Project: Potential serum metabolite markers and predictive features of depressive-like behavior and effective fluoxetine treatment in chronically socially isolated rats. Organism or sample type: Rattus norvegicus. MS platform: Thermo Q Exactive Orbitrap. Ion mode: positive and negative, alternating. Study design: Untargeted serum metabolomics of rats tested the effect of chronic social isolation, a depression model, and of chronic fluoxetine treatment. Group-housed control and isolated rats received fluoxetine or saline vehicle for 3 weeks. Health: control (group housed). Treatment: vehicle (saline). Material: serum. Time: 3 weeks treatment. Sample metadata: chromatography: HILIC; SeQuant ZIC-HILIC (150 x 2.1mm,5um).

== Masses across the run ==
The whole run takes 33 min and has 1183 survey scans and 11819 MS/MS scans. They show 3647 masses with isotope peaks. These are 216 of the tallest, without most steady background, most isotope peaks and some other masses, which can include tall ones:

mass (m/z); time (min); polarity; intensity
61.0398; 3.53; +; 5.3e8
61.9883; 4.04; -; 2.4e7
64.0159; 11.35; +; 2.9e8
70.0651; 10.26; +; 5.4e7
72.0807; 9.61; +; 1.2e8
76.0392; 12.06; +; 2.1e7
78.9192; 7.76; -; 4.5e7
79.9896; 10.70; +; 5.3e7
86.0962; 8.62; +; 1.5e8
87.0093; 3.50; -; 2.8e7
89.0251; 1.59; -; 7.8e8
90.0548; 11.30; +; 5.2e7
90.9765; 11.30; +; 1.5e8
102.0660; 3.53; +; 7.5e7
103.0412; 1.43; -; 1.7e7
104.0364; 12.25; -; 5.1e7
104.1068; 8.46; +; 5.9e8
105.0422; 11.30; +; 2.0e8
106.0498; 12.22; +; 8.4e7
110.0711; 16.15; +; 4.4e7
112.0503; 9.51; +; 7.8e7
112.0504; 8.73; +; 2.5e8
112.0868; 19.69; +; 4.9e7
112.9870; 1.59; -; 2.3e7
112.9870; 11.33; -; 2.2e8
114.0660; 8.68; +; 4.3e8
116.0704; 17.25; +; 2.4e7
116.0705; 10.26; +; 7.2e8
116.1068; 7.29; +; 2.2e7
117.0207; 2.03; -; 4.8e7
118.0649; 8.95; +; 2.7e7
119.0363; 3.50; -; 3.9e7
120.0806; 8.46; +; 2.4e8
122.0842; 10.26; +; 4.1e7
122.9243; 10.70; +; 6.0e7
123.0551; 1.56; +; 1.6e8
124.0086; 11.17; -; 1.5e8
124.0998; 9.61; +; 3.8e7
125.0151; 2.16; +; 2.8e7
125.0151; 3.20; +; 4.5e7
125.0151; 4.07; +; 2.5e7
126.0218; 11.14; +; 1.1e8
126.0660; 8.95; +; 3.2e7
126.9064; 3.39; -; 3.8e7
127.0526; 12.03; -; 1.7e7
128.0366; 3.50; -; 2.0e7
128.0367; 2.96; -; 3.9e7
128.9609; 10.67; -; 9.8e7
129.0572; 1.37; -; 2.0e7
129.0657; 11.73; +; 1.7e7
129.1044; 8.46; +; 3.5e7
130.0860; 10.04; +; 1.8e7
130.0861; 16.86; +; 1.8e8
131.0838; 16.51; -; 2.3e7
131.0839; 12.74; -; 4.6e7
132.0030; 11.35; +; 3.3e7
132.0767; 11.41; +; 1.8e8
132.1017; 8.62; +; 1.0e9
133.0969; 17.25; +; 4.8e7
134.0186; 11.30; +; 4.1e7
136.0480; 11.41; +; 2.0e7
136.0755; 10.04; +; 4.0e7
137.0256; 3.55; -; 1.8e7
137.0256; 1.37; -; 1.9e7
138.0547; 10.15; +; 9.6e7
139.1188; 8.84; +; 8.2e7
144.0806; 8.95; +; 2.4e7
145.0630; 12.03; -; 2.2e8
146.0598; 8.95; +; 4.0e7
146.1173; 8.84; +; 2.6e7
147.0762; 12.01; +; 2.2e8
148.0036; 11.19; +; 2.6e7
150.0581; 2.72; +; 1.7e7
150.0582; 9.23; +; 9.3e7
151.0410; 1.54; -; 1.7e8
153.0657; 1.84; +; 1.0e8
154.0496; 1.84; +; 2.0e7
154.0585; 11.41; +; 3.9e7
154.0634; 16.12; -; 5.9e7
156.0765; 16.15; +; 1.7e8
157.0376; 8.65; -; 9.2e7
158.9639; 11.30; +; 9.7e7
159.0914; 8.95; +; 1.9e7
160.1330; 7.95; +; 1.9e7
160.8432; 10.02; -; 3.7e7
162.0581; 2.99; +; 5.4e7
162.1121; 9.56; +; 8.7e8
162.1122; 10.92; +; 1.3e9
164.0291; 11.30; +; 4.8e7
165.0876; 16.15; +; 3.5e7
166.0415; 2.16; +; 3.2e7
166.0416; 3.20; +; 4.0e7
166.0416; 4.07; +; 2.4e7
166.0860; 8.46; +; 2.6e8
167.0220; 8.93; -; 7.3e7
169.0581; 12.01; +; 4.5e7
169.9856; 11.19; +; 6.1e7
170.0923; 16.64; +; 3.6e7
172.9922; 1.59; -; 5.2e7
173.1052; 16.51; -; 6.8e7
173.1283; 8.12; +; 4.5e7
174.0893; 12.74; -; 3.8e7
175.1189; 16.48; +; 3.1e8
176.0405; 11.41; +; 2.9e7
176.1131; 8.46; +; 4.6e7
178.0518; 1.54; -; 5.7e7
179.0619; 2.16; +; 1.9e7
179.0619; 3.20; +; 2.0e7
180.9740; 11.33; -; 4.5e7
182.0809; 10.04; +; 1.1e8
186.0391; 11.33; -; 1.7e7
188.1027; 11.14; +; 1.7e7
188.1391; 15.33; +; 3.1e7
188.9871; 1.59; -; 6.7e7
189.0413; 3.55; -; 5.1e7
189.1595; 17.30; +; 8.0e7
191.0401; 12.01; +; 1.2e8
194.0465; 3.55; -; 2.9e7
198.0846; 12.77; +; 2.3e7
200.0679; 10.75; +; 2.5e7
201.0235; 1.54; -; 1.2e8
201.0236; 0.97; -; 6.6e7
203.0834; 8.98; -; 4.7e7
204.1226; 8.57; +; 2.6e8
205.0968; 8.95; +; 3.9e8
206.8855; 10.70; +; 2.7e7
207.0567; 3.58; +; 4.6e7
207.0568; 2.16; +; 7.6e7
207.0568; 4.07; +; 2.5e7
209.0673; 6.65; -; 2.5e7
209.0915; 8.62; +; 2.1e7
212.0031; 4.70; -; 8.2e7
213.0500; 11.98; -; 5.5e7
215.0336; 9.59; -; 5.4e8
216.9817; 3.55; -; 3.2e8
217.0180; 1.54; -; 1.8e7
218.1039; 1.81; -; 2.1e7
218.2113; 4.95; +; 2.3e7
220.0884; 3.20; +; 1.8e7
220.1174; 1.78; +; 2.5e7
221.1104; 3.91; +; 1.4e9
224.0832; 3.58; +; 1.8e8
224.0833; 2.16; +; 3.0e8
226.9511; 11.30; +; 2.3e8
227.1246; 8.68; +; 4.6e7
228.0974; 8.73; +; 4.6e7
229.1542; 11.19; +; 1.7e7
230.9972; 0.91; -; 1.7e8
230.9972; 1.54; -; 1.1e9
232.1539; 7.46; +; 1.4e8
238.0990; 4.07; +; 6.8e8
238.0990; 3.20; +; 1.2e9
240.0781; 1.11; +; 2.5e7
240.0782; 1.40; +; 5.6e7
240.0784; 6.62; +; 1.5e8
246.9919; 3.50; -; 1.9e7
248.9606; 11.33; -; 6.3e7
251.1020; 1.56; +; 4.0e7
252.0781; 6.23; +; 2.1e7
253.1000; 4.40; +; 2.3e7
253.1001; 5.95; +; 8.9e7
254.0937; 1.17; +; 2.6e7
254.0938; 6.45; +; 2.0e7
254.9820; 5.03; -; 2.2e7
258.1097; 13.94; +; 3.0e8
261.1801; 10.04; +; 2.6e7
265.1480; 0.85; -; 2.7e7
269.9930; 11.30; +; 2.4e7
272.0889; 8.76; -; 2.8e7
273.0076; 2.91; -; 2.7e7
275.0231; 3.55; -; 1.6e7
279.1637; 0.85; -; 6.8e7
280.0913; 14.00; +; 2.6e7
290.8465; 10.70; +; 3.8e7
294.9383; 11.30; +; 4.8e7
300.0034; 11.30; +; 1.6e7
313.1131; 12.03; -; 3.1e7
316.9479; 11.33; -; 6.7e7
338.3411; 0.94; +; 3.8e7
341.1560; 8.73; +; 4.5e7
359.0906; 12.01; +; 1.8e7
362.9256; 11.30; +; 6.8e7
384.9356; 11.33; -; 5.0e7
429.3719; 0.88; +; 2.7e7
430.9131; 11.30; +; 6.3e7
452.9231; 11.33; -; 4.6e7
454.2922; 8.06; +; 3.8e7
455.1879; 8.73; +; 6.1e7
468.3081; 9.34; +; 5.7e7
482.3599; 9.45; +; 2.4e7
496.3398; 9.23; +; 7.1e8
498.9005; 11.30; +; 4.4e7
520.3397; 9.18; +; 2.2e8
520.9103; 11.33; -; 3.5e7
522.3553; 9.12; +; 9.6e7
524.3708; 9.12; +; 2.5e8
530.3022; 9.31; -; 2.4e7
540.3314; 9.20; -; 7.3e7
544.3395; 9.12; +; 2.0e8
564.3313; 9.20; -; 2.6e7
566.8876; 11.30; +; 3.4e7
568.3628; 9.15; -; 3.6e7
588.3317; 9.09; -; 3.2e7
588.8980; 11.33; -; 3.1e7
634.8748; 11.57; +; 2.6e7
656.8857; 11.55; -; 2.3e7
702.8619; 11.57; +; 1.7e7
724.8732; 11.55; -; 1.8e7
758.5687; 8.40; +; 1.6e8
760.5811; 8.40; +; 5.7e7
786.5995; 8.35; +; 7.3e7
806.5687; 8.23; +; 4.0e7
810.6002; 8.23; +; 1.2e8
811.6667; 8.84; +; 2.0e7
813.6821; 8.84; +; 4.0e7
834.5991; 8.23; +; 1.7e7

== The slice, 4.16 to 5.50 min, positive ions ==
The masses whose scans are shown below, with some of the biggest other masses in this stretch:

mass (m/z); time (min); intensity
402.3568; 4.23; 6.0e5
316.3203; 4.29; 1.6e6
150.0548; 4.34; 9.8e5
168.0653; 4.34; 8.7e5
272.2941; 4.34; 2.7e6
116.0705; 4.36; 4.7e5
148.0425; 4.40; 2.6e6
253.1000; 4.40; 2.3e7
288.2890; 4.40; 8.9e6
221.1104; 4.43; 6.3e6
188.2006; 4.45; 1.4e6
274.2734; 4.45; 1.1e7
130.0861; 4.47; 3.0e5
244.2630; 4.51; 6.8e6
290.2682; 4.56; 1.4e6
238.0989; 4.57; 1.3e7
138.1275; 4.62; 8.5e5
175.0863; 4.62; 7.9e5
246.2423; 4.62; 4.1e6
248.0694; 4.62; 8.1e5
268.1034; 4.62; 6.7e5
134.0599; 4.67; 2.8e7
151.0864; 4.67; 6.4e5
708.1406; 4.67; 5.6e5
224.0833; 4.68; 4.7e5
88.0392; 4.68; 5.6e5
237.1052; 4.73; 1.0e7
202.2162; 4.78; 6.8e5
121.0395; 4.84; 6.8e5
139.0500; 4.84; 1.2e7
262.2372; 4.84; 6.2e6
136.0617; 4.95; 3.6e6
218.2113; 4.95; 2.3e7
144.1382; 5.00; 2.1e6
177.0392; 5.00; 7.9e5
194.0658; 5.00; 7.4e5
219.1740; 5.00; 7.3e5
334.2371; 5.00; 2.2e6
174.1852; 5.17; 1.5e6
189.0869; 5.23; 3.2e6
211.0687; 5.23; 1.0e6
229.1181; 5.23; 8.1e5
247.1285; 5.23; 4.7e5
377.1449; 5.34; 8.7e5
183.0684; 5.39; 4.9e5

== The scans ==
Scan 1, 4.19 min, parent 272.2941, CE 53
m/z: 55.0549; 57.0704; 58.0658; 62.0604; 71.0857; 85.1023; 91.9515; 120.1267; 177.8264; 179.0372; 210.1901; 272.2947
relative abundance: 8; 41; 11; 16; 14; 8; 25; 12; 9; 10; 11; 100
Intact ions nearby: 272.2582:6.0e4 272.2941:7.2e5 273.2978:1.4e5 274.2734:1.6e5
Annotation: Tentative composition C17H38NO+.

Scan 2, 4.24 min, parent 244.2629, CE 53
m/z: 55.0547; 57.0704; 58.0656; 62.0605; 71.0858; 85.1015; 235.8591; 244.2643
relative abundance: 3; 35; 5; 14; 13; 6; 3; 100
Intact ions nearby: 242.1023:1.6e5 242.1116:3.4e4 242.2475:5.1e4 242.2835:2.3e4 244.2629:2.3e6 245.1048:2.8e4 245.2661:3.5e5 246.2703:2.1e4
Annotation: The ion is C15H34NO+.

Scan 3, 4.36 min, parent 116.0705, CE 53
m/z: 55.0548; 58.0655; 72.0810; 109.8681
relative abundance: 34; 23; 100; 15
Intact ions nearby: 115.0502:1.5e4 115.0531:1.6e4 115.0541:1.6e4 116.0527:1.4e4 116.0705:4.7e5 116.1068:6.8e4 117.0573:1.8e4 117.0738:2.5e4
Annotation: The ion is C5H10NO2+.

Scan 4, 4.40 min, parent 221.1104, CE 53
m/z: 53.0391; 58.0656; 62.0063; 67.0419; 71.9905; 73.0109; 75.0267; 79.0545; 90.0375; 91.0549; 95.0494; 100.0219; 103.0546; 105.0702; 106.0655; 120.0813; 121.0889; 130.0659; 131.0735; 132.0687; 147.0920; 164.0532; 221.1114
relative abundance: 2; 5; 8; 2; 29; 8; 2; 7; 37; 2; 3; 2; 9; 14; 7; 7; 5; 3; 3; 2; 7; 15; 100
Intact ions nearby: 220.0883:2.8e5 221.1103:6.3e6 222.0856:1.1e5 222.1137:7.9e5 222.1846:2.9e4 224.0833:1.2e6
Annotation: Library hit: Xylazine; C12H16N2S; [M+H]+; C1CN=C(Nc2c(C)cccc2C)SC1.

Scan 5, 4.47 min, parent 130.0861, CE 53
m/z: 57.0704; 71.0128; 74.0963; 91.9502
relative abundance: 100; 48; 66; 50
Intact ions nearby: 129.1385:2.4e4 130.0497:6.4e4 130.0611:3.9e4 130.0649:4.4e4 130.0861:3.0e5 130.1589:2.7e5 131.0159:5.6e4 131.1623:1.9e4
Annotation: The ion is C6H12NO2+.

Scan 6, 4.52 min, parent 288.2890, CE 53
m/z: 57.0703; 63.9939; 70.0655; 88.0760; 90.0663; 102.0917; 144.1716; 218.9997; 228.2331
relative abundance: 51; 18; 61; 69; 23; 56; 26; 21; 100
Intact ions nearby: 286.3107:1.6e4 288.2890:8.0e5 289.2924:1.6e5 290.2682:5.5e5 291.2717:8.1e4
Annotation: The ion is C17H38NO2+.

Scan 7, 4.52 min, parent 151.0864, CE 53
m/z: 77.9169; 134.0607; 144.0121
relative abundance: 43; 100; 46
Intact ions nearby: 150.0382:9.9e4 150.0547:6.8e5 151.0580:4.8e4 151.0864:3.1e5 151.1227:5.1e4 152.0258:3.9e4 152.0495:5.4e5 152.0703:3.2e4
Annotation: The ion is C8H11N2O+.
Chance of each structure for C8H10N2O [M+H]+: 4-methoxybenzenecarboximidamide, COc1ccc(C(=N)N)cc1 0.10; not listed 0.90

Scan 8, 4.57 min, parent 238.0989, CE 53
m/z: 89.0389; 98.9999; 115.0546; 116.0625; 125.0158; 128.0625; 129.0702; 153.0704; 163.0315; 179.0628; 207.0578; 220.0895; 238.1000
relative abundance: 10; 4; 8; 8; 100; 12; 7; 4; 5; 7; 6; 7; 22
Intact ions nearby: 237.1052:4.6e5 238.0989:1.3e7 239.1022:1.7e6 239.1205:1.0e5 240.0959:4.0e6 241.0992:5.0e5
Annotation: Neutral formula C13H16ClNO ([M+H]+); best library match Ketamine, SMILES CNC1(c2ccccc2Cl)CCCCC1=O. No standard was run, so an isomer is possible.

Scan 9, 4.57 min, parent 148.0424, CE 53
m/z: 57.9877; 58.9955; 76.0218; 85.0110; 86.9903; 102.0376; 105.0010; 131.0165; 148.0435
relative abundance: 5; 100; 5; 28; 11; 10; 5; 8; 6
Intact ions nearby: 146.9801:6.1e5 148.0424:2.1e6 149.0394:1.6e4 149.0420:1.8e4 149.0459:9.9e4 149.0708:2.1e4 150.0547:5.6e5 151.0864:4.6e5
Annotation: The ion is C5H10NO2S+.

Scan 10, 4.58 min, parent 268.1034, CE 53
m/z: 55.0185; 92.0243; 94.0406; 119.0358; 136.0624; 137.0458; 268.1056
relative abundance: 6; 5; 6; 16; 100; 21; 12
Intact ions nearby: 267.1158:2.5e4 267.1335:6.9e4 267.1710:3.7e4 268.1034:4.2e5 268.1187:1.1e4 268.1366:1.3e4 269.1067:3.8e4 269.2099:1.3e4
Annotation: C10H13N5O4, seen as [M+H]+. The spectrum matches Adenosine, c1nc2c(N)ncnc2n1C1OC(CO)C(O)C1O (MSI level 2). Regioisomers cannot be ruled out by MS2.

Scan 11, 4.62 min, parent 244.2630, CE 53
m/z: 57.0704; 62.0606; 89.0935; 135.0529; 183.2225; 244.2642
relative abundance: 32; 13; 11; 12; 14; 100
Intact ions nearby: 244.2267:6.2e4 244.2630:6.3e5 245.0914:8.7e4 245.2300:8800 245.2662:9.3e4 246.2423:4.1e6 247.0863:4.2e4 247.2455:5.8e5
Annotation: The ion is C15H34NO+.
Chance of each structure for C15H33NO [M+H]+: laurixamine, CCCCCCCCCCCCOCCCN 0.33; 2-(11-methyldodecoxy)ethanamine, CC(C)CCCCCCCCCCOCCN 0.05; 2-(11-methyldodecylamino)ethanol, CC(C)CCCCCCCCCCNCCO 0.03; not listed 0.59

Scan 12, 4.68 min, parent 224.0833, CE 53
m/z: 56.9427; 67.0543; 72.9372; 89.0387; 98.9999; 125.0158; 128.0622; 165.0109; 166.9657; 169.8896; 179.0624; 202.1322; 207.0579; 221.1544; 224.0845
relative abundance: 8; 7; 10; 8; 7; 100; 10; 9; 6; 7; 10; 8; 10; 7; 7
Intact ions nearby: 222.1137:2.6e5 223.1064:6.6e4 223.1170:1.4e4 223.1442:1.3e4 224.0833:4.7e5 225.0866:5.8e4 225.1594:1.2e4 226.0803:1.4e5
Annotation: The ion is C12H15ClNO+.

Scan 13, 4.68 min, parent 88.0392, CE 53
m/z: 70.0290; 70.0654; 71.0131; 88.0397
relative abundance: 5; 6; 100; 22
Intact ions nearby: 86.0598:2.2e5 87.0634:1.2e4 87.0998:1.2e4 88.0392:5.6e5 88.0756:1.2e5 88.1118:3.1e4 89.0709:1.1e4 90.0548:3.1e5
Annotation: The ion is C3H6NO2+.

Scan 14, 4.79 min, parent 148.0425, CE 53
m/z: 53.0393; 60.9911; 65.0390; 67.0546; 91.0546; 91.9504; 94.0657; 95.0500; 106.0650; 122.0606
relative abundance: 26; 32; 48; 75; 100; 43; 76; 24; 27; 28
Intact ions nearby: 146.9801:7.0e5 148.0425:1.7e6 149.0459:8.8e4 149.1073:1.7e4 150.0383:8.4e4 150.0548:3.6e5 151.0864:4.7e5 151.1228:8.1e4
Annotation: The ion is C5H10NO2S+. A better scan would help confirm this. Some main peaks are unassigned, so the spectrum may be mixed.

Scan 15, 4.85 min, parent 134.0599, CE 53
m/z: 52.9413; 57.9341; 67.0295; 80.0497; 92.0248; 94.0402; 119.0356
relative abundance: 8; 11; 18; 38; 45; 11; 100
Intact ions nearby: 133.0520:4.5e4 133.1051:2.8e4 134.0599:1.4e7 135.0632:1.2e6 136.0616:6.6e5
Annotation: Tentative composition C8H8NO+.

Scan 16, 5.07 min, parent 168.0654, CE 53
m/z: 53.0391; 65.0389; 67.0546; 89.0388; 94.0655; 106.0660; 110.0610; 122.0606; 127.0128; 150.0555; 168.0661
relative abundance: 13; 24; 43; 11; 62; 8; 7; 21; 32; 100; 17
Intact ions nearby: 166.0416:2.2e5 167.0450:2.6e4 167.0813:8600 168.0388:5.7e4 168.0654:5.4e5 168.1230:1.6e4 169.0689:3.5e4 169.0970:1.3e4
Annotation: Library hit: Pyridoxal; C8H9NO3; [M+H]+; Cc1ncc(CO)c(C=O)c1O. Isomers are not excluded.

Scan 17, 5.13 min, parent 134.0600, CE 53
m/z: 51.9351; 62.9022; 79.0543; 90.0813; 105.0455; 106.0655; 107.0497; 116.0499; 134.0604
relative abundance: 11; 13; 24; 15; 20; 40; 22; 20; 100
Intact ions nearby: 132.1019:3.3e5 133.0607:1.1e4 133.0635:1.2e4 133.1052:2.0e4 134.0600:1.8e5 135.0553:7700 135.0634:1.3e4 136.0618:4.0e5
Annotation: Precursor loses H2O to 116.0499, HCN to 107.0497, CO to 106.0655. C8H8NO+; most likely C8H7NO as [M+H]+. No structure assigned.
Chance of each structure for C8H7NO [M+H]+: 2-Oxindole, O=C1Cc2ccccc2N1 0.15; not listed 0.85

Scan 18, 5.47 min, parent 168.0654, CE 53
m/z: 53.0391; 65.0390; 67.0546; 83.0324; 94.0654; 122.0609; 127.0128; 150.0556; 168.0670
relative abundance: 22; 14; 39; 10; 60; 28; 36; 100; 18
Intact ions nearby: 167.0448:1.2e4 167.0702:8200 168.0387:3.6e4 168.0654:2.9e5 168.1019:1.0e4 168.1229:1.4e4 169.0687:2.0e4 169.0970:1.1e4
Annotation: Level 3: C8H9NO3 | [M+H]+ | Pyridoxal or isomer | Cc1ncc(CO)c(C=O)c1O

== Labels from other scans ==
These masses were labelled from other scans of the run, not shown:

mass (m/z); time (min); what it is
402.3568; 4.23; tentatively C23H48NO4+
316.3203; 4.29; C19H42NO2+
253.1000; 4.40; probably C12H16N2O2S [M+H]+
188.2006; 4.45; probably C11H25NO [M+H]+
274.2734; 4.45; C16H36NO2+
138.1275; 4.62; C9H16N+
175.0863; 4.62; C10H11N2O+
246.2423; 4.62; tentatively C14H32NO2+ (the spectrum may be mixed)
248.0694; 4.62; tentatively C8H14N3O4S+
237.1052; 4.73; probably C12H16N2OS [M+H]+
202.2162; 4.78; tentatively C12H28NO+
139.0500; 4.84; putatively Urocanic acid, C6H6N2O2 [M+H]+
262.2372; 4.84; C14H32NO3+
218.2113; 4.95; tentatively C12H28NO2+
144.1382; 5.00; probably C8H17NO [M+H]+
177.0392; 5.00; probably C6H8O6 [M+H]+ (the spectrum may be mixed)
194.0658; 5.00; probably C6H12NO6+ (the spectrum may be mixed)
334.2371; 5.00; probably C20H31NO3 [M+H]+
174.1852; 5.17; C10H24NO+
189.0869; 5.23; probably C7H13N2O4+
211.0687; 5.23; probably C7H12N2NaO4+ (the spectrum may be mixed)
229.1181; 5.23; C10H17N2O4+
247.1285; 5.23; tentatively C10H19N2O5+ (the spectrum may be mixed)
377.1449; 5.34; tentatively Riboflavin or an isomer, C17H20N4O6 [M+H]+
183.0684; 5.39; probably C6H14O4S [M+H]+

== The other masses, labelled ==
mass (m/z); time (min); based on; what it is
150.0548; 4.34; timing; probably [M+H-H2O]+ of the molecule that gives 168.0653 (putatively Pyridoxal)
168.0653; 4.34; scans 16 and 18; putatively Pyridoxal, C8H9NO3 [M+H]+
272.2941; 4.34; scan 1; tentatively C17H38NO+
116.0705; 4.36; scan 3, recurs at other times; C5H10NO2+ (perhaps background, or a peak's tail)
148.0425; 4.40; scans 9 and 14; C5H10NO2S+
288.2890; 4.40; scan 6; C17H38NO2+
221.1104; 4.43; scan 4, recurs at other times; putatively Xylazine, C12H16N2S [M+H]+ (perhaps background, or a peak's tail)
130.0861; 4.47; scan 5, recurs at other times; C6H12NO2+ (perhaps background, or a peak's tail)
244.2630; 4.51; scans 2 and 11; C15H34NO+
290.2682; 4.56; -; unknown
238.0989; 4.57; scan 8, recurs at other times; putatively Ketamine, C13H16ClNO [M+H]+ (perhaps background, or a peak's tail)
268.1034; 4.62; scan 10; putatively Adenosine, C10H13N5O4 [M+H]+
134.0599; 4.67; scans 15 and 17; probably C8H7NO [M+H]+
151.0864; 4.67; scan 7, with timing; probably [M+NH4]+ of the molecule that gives 134.0599 (C8H7NO)
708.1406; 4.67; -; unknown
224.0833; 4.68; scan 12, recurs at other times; C12H15ClNO+ (perhaps background, or a peak's tail)
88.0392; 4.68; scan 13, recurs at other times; C3H6NO2+ (perhaps background, or a peak's tail)
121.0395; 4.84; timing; probably [M+H-H2O]+ of the molecule that gives 139.0500 (putatively Urocanic acid)
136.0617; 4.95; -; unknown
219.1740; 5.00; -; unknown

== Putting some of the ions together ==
- At 4.34 min, 2 masses probably come from one molecule, putatively Pyridoxal (C8H9NO3): 168.0653 [M+H]+ and 150.0548 [M+H-H2O]+.
- At 4.67 min, 2 masses probably come from one molecule, C8H7NO: 134.0599 [M+H]+ and 151.0864 [M+NH4]+.
- At 4.84 min, 2 masses probably come from one molecule, putatively Urocanic acid (C6H6N2O2): 139.0500 [M+H]+ and 121.0395 [M+H-H2O]+.